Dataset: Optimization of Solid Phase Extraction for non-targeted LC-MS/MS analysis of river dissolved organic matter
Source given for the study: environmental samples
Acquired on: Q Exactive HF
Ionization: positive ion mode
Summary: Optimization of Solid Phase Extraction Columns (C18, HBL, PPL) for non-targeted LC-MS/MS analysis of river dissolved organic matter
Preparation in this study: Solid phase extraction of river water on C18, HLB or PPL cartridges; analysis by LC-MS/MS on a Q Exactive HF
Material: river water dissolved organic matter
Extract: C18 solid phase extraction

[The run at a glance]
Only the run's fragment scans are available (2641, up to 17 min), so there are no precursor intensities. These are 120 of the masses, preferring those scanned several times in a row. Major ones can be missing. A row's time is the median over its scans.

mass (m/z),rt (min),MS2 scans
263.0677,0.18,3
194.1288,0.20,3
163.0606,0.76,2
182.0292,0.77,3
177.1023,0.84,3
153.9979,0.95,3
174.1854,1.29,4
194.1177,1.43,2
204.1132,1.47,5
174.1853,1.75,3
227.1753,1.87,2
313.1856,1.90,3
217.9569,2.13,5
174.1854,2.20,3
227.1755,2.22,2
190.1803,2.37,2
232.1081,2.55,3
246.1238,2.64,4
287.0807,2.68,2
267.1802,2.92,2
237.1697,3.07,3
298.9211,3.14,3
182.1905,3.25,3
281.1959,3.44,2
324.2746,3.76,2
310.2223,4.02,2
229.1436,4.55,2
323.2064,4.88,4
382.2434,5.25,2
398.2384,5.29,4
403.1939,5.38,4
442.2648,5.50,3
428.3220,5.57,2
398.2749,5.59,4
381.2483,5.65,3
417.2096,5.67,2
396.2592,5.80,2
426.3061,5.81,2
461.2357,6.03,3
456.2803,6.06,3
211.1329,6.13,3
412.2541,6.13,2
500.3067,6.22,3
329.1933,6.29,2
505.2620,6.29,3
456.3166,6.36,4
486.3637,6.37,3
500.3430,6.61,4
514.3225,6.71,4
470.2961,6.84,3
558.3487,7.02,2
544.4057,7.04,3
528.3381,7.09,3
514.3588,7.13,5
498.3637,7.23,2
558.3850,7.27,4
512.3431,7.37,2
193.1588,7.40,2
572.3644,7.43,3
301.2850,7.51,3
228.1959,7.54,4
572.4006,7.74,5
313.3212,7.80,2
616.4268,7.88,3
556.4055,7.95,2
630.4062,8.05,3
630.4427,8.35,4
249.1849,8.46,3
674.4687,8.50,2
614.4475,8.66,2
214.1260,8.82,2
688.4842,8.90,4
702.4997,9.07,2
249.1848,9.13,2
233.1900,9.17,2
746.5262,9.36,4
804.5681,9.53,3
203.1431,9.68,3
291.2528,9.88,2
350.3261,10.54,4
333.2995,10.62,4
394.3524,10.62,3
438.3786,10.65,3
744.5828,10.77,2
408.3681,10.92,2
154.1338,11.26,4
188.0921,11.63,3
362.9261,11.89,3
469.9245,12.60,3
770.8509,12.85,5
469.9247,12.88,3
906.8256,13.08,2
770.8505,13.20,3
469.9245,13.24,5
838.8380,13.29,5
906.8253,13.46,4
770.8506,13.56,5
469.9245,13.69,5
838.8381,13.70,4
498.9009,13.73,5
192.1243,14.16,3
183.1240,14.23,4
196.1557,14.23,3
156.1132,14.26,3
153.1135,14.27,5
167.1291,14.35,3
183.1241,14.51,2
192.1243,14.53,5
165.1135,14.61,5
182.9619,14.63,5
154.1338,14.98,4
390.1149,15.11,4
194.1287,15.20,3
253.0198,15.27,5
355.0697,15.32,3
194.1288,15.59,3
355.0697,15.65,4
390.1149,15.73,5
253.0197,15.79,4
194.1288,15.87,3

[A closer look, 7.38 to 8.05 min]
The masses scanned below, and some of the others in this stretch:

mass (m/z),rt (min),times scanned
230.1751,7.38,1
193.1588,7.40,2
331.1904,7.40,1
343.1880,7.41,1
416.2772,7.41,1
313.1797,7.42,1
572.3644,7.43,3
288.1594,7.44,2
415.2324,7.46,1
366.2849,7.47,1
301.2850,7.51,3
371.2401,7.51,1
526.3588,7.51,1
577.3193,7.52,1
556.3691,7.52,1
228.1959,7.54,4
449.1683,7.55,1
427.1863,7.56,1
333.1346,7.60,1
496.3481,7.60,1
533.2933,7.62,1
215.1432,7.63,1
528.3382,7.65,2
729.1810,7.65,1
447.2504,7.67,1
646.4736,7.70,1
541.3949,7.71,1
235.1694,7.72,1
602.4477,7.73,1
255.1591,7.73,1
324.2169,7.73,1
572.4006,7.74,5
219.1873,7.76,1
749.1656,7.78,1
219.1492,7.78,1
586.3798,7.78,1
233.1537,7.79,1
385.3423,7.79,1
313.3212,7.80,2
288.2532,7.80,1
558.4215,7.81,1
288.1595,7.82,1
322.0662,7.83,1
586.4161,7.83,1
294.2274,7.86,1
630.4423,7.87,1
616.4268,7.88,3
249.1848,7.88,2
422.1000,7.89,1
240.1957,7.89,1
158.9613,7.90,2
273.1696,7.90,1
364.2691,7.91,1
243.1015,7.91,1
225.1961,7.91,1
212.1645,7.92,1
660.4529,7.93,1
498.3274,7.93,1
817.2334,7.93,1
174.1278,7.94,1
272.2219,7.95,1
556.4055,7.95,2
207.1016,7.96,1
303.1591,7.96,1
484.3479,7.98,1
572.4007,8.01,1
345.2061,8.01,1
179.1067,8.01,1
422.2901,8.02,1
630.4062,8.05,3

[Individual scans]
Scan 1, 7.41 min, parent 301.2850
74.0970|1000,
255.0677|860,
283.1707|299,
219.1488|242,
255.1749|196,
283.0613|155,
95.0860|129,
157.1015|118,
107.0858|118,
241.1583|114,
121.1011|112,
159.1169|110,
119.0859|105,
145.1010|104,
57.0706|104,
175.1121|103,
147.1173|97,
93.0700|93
Small ions: 95.0860 C7H11+, 93.0700 C7H9+. Formula: undetermined. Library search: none.

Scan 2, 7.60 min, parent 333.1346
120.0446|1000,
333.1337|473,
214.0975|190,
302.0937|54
Best ion formula, uncertain: C19H17N4O2+.
Fragment ions: 120.0446 = C7H6NO+; 214.0975 = C12H12N3O+; 302.0937 = C18H12N3O2+ (CH5N lost); 333.1337 = C19H17N4O2+ precursor

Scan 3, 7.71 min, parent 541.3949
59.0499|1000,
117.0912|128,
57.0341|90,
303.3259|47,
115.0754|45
Likely PPG (9), CC(O)COC(C)COC(C)COC(C)COC(C)COC(C)COC(C)COC(C)COC(C)CO (C27H56O10, [M+H]+). Likely class: Organooxygen compounds.
Chance of each structure for C27H56O10 [M+H]+: 71% PPG (9), CC(O)COC(C)COC(C)COC(C)COC(C)COC(C)COC(C)COC(C)COC(C)CO; 29% not listed
Fragment ions: 57.0341 = C3H5O+; 59.0499 = C3H7O+; 115.0754 = C6H11O2+; 117.0912 = C6H13O2+

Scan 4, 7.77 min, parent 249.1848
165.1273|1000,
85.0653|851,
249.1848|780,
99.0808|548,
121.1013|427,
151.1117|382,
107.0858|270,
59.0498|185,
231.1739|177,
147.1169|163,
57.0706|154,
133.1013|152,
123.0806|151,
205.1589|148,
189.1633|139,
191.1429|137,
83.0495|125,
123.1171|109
Ion C16H25O2+, likely [M+H]+ of C16H24O2; structure open.
Fragment ions: 57.0706 = C4H9+; 59.0498 = C3H7O+; 83.0495 = C5H7O+; 85.0653 = C5H9O+; 99.0808 = C6H11O+; 107.0858 = C8H11+; 121.1013 = C9H13+; 123.0806 = C8H11O+; 123.1171 = C9H15+; 133.1013 = C10H13+; 147.1169 = C11H15+; 151.1117 = C10H15O+ (C6H10O lost); 165.1273 = C11H17O+ (C5H8O lost); 189.1633 = C14H21+ (C2H4O2 lost); 191.1429 = C13H19O+ (C3H6O lost); 205.1589 = C14H21O+ (C2H4O lost); 231.1739 = C16H23O+ (H2O lost); 249.1848 = C16H25O2+ precursor

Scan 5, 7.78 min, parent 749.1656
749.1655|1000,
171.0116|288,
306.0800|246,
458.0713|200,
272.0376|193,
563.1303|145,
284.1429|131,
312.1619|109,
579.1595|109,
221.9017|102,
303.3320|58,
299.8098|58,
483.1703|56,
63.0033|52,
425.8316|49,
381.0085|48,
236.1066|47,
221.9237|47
Tentative: Acid Blue 9 (C37H37N2O9S3, [M]+), CCN(Cc1cccc(S(=O)(=O)O)c1)c1ccc(C(=C2C=CC(=[N+](CC)Cc3cccc(S(=O)(=O)O)c3)C=C2)c2ccccc2S(=O)(=O)O)cc1, or a close isomer. Class: Benzenoids > Benzene and substituted derivatives.
Fragment ions: 171.0116 = C7H7O3S+; 236.1066 = C16H14NO+; 272.0376 = C14H10NO3S+; 284.1429 = C21H18N+; 306.0800 = C15H16NO4S+; 312.1619 = C22H20N2+•; 458.0713 = C26H20NOS3+; 749.1655 = C37H37N2O9S3+ precursor

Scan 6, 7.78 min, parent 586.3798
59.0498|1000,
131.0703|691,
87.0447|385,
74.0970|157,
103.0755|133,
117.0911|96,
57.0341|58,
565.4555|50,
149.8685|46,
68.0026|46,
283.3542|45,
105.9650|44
Ion C27H56NO12+, likely [M+NH4]+ of C27H52O12; structure open.
Fragment ions: 57.0341 = C3H5O+; 59.0498 = C3H7O+; 87.0447 = C4H7O2+; 103.0755 = C5H11O2+; 117.0911 = C6H13O2+; 131.0703 = C6H11O3+

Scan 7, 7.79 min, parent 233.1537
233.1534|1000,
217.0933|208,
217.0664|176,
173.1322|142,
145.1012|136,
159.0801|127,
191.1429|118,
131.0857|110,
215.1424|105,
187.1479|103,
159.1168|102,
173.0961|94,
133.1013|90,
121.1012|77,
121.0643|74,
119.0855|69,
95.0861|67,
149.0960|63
Composition C15H21O2+; not identified further.
Chance of each structure for C15H20O2 [M+H]+: 16% C=C1C(=O)OC2CC3(C)CCCC(=C)C3CC12; 84% not listed
Fragment ions: 95.0861 = C7H11+; 119.0855 = C9H11+; 121.0643 = C8H9O+; 121.1012 = C9H13+; 131.0857 = C10H11+; 133.1013 = C10H13+; 145.1012 = C11H13+ (C4H8O2 lost); 149.0960 = C10H13O+ (C5H8O lost); 159.0801 = C11H11O+ (C4H10O lost); 159.1168 = C12H15+ (C3H6O2 lost); 173.0961 = C12H13O+ (C3H8O lost); 173.1322 = C13H17+ (C2H4O2 lost); 187.1479 = C14H19+ (CH2O2 lost); 191.1429 = C13H19O+ (C2H2O lost); 215.1424 = C15H19O+ (H2O lost); 233.1534 = C15H21O2+ precursor

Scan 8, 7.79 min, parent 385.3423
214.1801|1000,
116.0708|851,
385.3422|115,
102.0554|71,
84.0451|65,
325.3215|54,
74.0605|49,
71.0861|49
Ion C22H45N2O3+, likely [M+H]+ of C22H44N2O3; structure open. Likely class: Organonitrogen compounds.
Fragment ions: 71.0861 = C5H11+; 74.0605 = C3H8NO+; 84.0451 = C4H6NO+; 102.0554 = C4H8NO2+; 116.0708 = C5H10NO2+; 214.1801 = C12H24NO2+; 325.3215 = C20H41N2O+ (C2H4O2 lost); 385.3422 = C22H45N2O3+ precursor

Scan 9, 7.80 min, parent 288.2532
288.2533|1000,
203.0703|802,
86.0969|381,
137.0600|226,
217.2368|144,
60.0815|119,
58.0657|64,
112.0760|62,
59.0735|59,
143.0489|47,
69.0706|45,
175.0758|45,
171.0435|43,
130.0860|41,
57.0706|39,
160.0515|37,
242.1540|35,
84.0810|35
Best ion formula, uncertain: C16H34NO3+.

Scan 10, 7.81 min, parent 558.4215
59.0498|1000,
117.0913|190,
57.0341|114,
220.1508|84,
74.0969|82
Best structure, with high confidence: PPG (9), CC(O)COC(C)COC(C)COC(C)COC(C)COC(C)COC(C)COC(C)COC(C)CO (C27H56O10, [M+NH4]+). Likely class: Organooxygen compounds.
Chance of each structure for C27H56O10 [M+NH4]+: 95% PPG (9), CC(O)COC(C)COC(C)COC(C)COC(C)COC(C)COC(C)COC(C)COC(C)CO; 5% not listed
Fragment ions: 57.0341 = C3H5O+; 59.0498 = C3H7O+; 117.0913 = C6H13O2+

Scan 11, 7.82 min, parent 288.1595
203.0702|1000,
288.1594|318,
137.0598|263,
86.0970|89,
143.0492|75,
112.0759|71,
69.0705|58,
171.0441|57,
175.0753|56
Composition C17H22NO3+; not identified further. Likely class: Phenols.
Fragment ions: 69.0705 = C5H9+; 86.0970 = C5H12N+; 112.0759 = C6H10NO+; 137.0598 = C8H9O2+; 143.0492 = C10H7O+; 171.0441 = C11H7O2+; 175.0753 = C11H11O2+; 203.0702 = C12H11O3+ (C5H11N lost); 288.1594 = C17H22NO3+ precursor

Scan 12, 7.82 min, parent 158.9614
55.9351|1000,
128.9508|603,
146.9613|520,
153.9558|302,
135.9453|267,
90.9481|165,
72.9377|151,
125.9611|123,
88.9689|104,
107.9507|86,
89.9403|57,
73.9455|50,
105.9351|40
Reads as salt cluster ion.

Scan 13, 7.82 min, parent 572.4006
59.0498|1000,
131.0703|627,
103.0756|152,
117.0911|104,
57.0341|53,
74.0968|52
Ion C27H58NO11+, likely [M+NH4]+ of C27H54O11; structure open.
Chance of each structure for C27H54O11 [M+NH4]+: 10% CC(O)COC(C)COC(C)COC(C)COC(C)COC(C)COC(C)COC(C)COC(C)C(=O)O (in silico); 8% CC(O)COC(C)COC(C)COC(C)C(=O)OC(C)COC(C)COC(C)COC(C)COC(C)CO; 7% CC(O)COC(C)COC(C)COC(C)COC(C)COC(C)COC(C)COC(C)COCCC(=O)O; 75% not listed
Fragment ions: 57.0341 = C3H5O+; 59.0498 = C3H7O+; 103.0756 = C5H11O2+; 117.0911 = C6H13O2+; 131.0703 = C6H11O3+

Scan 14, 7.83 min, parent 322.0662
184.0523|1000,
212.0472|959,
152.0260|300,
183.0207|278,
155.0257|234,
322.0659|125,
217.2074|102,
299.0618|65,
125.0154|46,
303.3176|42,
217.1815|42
Putatively Clopidogrel (C16H16ClNO2S, [M+H]+): COC(=O)C(c1ccccc1Cl)N1CCc2sccc2C1. Compound class: Carboxylic acids and derivatives.
Fragment ions: 125.0154 = C7H6Cl+ chlorobenzyl; 152.0260 = C8H7ClN+; 155.0257 = C8H8ClO+; 183.0207 = C9H8ClO2+ (piece *C(C(=O)OC)c1ccccc1Cl); 184.0523 = C9H11ClNO+; 212.0472 = C10H11ClNO2+; 322.0659 = C16H17ClNO2S+ precursor

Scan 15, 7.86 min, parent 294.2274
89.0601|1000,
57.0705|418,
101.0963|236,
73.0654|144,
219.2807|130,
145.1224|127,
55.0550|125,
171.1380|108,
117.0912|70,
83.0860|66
Composition C14H32NO5+; not identified further.
Chance of each structure: 48% 1-[2-[2-[2-(2-ethenoxyethoxy)ethoxy]ethoxy]ethoxy]butane, C=COCCOCCOCCOCCOCCCC as [M+NH4]+; 6% 2-[2-[2-[2-(2-butoxyethoxy)ethoxy]ethoxy]ethoxy]ethanamine, CCCCOCCOCCOCCOCCOCCN as [M+H]+; 46% not listed
Fragment ions: 55.0550 = C4H7+; 57.0705 = C4H9+; 73.0654 = C4H9O+; 83.0860 = C6H11+; 89.0601 = C4H9O2+; 101.0963 = C6H13O+; 117.0912 = C6H13O2+; 145.1224 = C8H17O2+

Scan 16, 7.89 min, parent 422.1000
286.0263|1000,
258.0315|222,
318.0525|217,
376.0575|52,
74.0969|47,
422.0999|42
Best structure, with high confidence: O-Des[2-aminoethyl]-O-carboxymethyl dehydroamlodipine, CCOC(=O)c1c(COCC(=O)O)nc(C)c(C(=O)OC)c1-c1ccccc1Cl (C20H20ClNO7, [M+H]+). Likely class: Benzene and substituted derivatives.
Chance of each structure for C20H20ClNO7 [M+H]+: 95% O-Des[2-aminoethyl]-O-carboxymethyl dehydroamlodipine, CCOC(=O)c1c(COCC(=O)O)nc(C)c(C(=O)OC)c1-c1ccccc1Cl; 5% not listed
Fragment ions: 74.0969 = C4H12N+; 258.0315 = C14H9ClNO2+; 286.0263 = C15H9ClNO3+; 318.0525 = C16H13ClNO4+; 422.0999 = C20H21ClNO7+ precursor

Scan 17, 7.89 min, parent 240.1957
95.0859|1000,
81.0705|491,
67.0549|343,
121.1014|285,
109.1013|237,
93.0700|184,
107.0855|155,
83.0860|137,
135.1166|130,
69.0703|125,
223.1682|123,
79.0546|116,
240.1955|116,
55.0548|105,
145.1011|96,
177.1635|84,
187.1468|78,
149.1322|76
Composition C14H26NO2+; not identified further.
Fragment ions: 55.0548 = C4H7+; 67.0549 = C5H7+; 69.0703 = C5H9+; 79.0546 = C6H7+; 81.0705 = C6H9+; 83.0860 = C6H11+; 93.0700 = C7H9+; 95.0859 = C7H11+; 107.0855 = C8H11+; 109.1013 = C8H13+; 121.1014 = C9H13+; 135.1166 = C10H15+; 145.1011 = C11H13+; 149.1322 = C11H17+ (C3H9NO2 lost); 177.1635 = C13H21+ (CH5NO2 lost); 240.1955 = C14H26NO2+ precursor

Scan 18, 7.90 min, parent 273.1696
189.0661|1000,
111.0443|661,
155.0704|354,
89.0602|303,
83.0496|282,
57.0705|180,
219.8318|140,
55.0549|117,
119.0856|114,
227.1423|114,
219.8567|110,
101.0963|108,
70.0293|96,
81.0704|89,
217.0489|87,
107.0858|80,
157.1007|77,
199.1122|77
Best ion formula, uncertain: C14H25O5+. Another ion of the same compound would help confirm this.
Fragment ions: 55.0549 = C4H7+; 57.0705 = C4H9+; 81.0704 = C6H9+; 83.0496 = C5H7O+; 89.0602 = C4H9O2+; 101.0963 = C6H13O+; 107.0858 = C8H11+; 111.0443 = C6H7O2+; 119.0856 = C9H11+; 155.0704 = C8H11O3+; 157.1007 = C12H13+

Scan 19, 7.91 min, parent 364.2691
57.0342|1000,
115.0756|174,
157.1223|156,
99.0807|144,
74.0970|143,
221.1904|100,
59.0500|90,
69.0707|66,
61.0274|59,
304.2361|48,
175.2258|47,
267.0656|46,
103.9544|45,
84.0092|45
Ion C18H38NO6+, likely [M+NH4]+ of C18H34O6; structure open.
Fragment ions: 57.0342 = C3H5O+; 59.0500 = C3H7O+; 69.0707 = C5H9+; 99.0807 = C6H11O+; 115.0756 = C6H11O2+; 157.1223 = C9H17O2+; 221.1904 = C15H25O+

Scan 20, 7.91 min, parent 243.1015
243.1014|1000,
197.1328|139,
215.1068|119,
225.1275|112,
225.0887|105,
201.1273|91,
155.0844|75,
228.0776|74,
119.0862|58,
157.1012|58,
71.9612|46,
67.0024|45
Best ion formula, uncertain: C15H15O3+. Another ion of the same compound would help confirm this.

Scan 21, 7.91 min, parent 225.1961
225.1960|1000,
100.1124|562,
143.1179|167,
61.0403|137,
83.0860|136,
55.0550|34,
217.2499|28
Best structure, with high confidence: Dicyclohexylurea, O=C(NC1CCCCC1)NC1CCCCC1 (C13H24N2O, [M+H]+). Likely class: Organic carbonic acids and derivatives.
Chance of each structure for C13H24N2O [M+H]+: 99% Dicyclohexylurea, O=C(NC1CCCCC1)NC1CCCCC1; 1% not listed
Fragment ions: 55.0550 = C4H7+; 83.0860 = C6H11+ (piece *C1CCCCC1); 100.1124 = C6H14N+ (piece *NC1CCCCC1); 143.1179 = C7H15N2O+ (piece *NC(=O)NC1CCCCC1); 225.1960 = C13H25N2O+ precursor

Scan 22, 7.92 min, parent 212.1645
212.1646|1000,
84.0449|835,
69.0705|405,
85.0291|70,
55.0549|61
Composition C12H22NO2+; not identified further.
Fragment ions: 55.0549 = C4H7+; 69.0705 = C5H9+; 84.0449 = C4H6NO+; 85.0291 = C4H5O2+; 212.1646 = C12H22NO2+ precursor

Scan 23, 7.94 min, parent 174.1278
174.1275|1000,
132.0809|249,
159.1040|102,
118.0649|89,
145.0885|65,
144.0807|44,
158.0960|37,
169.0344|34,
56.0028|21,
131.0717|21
[M+H]+ of C12H15N; probably 2,2,4-Trimethyl-1,2-dihydroquinoline, CC1=CC(C)(C)Nc2ccccc21 or a near isomer. Likely class: Quinolines and derivatives.
Chance of each structure for C12H15N [M+H]+: 47% 2,2,4-Trimethyl-1,2-dihydroquinoline, CC1=CC(C)(C)Nc2ccccc21; 53% not listed
Fragment ions: 118.0649 = C8H8N+ (C4H8 lost); 132.0809 = C9H10N+ (C3H6 lost); 144.0807 = C10H10N+ (C2H6 lost); 145.0885 = C10H11N+•; 158.0960 = C11H12N+ (CH4 lost); 159.1040 = C11H13N+•; 174.1275 = C12H16N+ precursor

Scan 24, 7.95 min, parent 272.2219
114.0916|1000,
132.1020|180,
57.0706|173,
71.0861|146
Ion C15H30NO3+, likely [M+H]+ of C15H29NO3; structure open. Likely class: Fatty Acyls.
Chance of each structure for C15H29NO3 [M+H]+: 10% 6-(7-methyloctanoylamino)hexanoic acid, CC(C)CCCCCC(=O)NCCCCCC(=O)O; 90% not listed
Fragment ions: 57.0706 = C4H9+; 71.0861 = C5H11+; 114.0916 = C6H12NO+; 132.1020 = C6H14NO2+

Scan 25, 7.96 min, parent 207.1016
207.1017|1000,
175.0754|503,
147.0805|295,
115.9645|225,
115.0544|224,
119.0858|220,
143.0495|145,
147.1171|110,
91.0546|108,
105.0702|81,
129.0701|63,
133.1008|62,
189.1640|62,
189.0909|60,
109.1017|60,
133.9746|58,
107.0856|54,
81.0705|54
Composition C12H15O3+; not identified further.
Chance of each structure for C12H16O4 [M+H-H2O]+: 13% COc1cc(C=CC(C)O)cc(OC)c1O (in silico); 87% not listed
Fragment ions: 81.0705 = C6H9+; 91.0546 = C7H7+; 105.0702 = C8H9+; 107.0856 = C8H11+; 109.1017 = C8H13+ (C4H2O3 lost); 115.0544 = C9H7+ (C3H8O3 lost); 119.0858 = C9H11+ (C3H4O3 lost); 129.0701 = C10H9+ (C2H6O3 lost); 133.1008 = C10H13+ (C2H2O3 lost); 143.0495 = C10H7O+; 147.0805 = C10H11O+ (C2H4O2 lost); 175.0754 = C11H11O2+ (CH4O lost); 189.0909 = C12H13O2+ (H2O lost); 207.1017 = C12H15O3+ precursor

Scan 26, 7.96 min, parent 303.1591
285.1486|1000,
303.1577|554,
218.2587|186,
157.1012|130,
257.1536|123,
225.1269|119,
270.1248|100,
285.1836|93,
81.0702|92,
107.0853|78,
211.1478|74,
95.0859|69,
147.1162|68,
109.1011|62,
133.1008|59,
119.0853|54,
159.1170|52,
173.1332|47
Composition C18H23O4+; not identified further.
Fragment ions: 81.0702 = C6H9+; 95.0859 = C7H11+; 107.0853 = C8H11+; 109.1011 = C8H13+; 119.0853 = C9H11+; 133.1008 = C10H13+; 147.1162 = C11H15+; 157.1012 = C12H13+; 159.1170 = C12H15+; 173.1332 = C13H17+; 211.1478 = C16H19+ (C2H4O4 lost); 225.1269 = C16H17O+ (C2H6O3 lost); 257.1536 = C17H21O2+ (CH2O2 lost); 285.1486 = C18H21O3+ (H2O lost); 303.1577 = C18H23O4+ precursor

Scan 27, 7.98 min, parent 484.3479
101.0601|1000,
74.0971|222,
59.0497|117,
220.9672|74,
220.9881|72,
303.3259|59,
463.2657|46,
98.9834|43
Composition C23H50NO9+; not identified further.
Fragment ions: 59.0497 = C3H7O+; 101.0601 = C5H9O2+

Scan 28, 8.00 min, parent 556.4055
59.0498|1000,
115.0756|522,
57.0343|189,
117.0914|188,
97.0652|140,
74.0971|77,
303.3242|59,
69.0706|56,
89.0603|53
Ion C27H58NO10+, likely [M+NH4]+ of C27H54O10; structure open. Likely class: Organooxygen compounds.
Chance of each structure for C27H54O10 [M+NH4]+: 11% CC(O)COC(C)COC(C)COC(C)COC(C)COC(C)COC(C)COC(C)COCC1CO1 (in silico); 3% CC(CO)OCC(C)OCC(C)OCC(C)OCC(C)OCC(C)OCC(C)OCC(C)OCC1CO1 (in silico); 86% not listed
Fragment ions: 57.0343 = C3H5O+; 59.0498 = C3H7O+; 69.0706 = C5H9+; 89.0603 = C4H9O2+; 97.0652 = C6H9O+; 115.0756 = C6H11O2+; 117.0914 = C6H13O2+

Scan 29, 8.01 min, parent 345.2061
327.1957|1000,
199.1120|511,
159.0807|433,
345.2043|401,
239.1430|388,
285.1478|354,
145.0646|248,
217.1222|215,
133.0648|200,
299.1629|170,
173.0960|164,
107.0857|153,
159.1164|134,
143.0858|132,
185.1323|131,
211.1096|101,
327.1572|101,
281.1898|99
Ion C21H29O4+, likely [M+H]+ of C21H28O4; structure open.
Chance of each structure for C21H28O4 [M+H]+: 8% Methyl 15-hydroxy-7-oxodehydroabietate, COC(=O)C1(C)CCCC2(C)c3ccc(C(C)(C)O)cc3C(=O)CC12; 7% CC(C)c1cc2c(cc1C(=O)O)C1(C)CCCC(C)(C(=O)O)C1CC2; 4% CC12CCC3c4ccc(O)cc4CCC3C1C(CCC(=O)O)CC2O; 3% CCC(C)(O)c1ccc2c(c1)C(=O)CC1C(C)(C(=O)O)CCCC21C (in silico); 78% not listed
Fragment ions: 107.0857 = C8H11+; 133.0648 = C9H9O+; 143.0858 = C11H11+; 145.0646 = C10H9O+; 159.0807 = C11H11O+; 159.1164 = C12H15+; 173.0960 = C12H13O+; 185.1323 = C14H17+; 199.1120 = C14H15O+; 217.1222 = C14H17O2+; 239.1430 = C17H19O+; 281.1898 = C20H25O+ (CH2O2 + H2O lost); 327.1957 = C21H27O3+ (H2O lost); 345.2043 = C21H29O4+ precursor

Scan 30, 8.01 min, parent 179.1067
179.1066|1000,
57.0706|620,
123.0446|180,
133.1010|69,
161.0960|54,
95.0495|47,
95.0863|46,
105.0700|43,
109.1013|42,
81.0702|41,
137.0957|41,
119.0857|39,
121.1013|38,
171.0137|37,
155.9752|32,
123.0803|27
Ion C11H15O2+, likely [M+H]+ of C11H14O2; structure open.
Chance of each structure for C11H14O2 [M+H]+: 6% 4-tert-Butylbenzoic acid, CC(C)(C)c1ccc(C(=O)O)cc1; 4% 5-tert-butyl-1,3-benzodioxole, CC(C)(C)c1ccc2c(c1)OCO2; 90% not listed
Fragment ions: 57.0706 = C4H9+; 81.0702 = C6H9+ (C5H6O2 lost); 95.0495 = C6H7O+ (C5H8O lost); 95.0863 = C7H11+ (C4H4O2 lost); 105.0700 = C8H9+ (C3H6O2 lost); 109.1013 = C8H13+ (C3H2O2 lost); 119.0857 = C9H11+ (C2H4O2 lost); 121.1013 = C9H13+ (C2H2O2 lost); 123.0446 = C7H7O2+ (C4H8 lost); 123.0803 = C8H11O+ (C3H4O lost); 133.1010 = C10H13+ (CH2O2 lost); 137.0957 = C9H13O+ (C2H2O lost); 161.0960 = C11H13O+ (H2O lost); 179.1066 = C11H15O2+ precursor

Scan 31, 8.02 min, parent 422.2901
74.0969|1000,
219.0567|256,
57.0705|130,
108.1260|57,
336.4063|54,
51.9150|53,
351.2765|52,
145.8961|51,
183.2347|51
Best ion formula, uncertain: C24H40NO5+.
Fragment ions: 57.0705 = C4H9+; 74.0969 = C4H12N+

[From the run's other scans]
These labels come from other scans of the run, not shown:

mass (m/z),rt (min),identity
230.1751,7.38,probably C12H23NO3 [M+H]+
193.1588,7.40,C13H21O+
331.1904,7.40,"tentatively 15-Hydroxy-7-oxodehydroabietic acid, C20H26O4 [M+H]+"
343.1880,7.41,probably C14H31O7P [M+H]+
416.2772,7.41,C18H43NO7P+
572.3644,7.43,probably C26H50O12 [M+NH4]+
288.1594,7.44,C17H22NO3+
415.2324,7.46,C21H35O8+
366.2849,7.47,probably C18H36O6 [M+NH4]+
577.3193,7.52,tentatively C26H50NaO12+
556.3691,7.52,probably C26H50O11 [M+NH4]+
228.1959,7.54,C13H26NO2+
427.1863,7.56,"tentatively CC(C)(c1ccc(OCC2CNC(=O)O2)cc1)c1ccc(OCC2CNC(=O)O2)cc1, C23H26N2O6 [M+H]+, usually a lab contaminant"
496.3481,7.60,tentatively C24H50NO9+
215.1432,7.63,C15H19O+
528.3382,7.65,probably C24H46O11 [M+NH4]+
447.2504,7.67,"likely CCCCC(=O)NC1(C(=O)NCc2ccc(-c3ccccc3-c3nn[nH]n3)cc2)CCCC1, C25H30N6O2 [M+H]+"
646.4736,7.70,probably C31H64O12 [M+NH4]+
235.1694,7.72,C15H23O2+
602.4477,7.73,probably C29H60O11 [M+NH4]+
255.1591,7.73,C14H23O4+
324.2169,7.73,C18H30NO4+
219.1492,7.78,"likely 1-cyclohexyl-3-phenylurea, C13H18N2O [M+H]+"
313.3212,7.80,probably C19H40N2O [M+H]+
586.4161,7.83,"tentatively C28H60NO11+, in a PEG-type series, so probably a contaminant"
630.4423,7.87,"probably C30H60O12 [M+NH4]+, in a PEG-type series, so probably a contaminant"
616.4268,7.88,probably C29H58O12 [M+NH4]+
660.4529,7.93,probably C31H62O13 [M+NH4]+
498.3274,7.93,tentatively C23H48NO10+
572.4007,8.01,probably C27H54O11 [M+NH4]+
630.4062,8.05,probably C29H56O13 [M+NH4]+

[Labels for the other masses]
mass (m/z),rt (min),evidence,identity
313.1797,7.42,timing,probably [M+H-H2O]+ of the molecule that gives 331.1904 (tentatively 15-Hydroxy-7-oxodehydroabietic acid)
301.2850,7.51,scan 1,no label
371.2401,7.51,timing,probably [M+Na]+ of the molecule that gives 366.2849 (C18H36O6)
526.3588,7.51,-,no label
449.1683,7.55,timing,"probably [M+Na]+ of the molecule that gives 427.1863 (C23H26N2O6), usually a lab contaminant"
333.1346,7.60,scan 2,tentatively C19H17N4O2+
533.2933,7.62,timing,probably [M+Na]+ of the molecule that gives 528.3382 (C24H46O11)
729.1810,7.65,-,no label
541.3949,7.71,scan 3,"likely PPG (9), C27H56O10 [M+H]+, usually a lab contaminant"
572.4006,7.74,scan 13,probably C27H54O11 [M+NH4]+
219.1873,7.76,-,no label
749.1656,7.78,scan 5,"tentatively Acid Blue 9 or an isomer, C37H37N2O9S3 [M]+, usually a lab contaminant"
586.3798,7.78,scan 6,probably C27H52O12 [M+NH4]+
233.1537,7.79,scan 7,C15H21O2+
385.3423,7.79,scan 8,probably C22H44N2O3 [M+H]+
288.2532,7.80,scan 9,tentatively C16H34NO3+
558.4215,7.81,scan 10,"PPG (9), C27H56O10 [M+NH4]+, usually a lab contaminant"
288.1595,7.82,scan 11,C17H22NO3+
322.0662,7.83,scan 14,"putatively Clopidogrel, C16H16ClNO2S [M+H]+"
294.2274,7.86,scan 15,C14H32NO5+
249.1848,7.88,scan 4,probably C16H24O2 [M+H]+
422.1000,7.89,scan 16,"O-Des[2-aminoethyl]-O-carboxymethyl dehydroamlodipine, C20H20ClNO7 [M+H]+"
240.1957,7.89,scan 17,C14H26NO2+
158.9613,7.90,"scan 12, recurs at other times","probably a salt cluster ion (perhaps background, or a peak's tail)"
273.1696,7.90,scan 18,tentatively C14H25O5+
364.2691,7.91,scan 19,probably C18H34O6 [M+NH4]+
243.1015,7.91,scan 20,tentatively C15H15O3+
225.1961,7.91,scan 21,"Dicyclohexylurea, C13H24N2O [M+H]+, usually a lab contaminant"
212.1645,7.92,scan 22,C12H22NO2+
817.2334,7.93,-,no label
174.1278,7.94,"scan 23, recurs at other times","likely 2,2,4-Trimethyl-1,2-dihydroquinoline or an isomer, C12H15N [M+H]+, usually a lab contaminant (perhaps background, or a peak's tail)"
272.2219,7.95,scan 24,probably C15H29NO3 [M+H]+
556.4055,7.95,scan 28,probably C27H54O10 [M+NH4]+
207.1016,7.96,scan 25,C12H15O3+
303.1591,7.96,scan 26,C18H23O4+
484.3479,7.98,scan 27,C23H50NO9+
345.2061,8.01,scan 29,probably C21H28O4 [M+H]+
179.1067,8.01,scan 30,probably C11H14O2 [M+H]+
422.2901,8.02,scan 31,tentatively C24H40NO5+

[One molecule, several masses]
- At 7.40 min, 2 masses probably come from one molecule, tentatively 15-Hydroxy-7-oxodehydroabietic acid (C20H26O4): 331.1904 [M+H]+ and 313.1797 [M+H-H2O]+.
- At 7.47 min, 2 masses probably come from one molecule, C18H36O6: 366.2849 [M+NH4]+ and 371.2401 [M+Na]+.
- At 7.56 min, 2 masses probably come from one molecule, tentatively CC(C)(c1ccc(OCC2CNC(=O)O2)cc1)c1ccc(OCC2CNC(=O)O2)cc1 (C23H26N2O6), usually a lab contaminant: 427.1863 [M+H]+ and 449.1683 [M+Na]+.
- At 7.65 min, 2 masses probably come from one molecule, C24H46O11: 528.3382 [M+NH4]+ and 533.2933 [M+Na]+.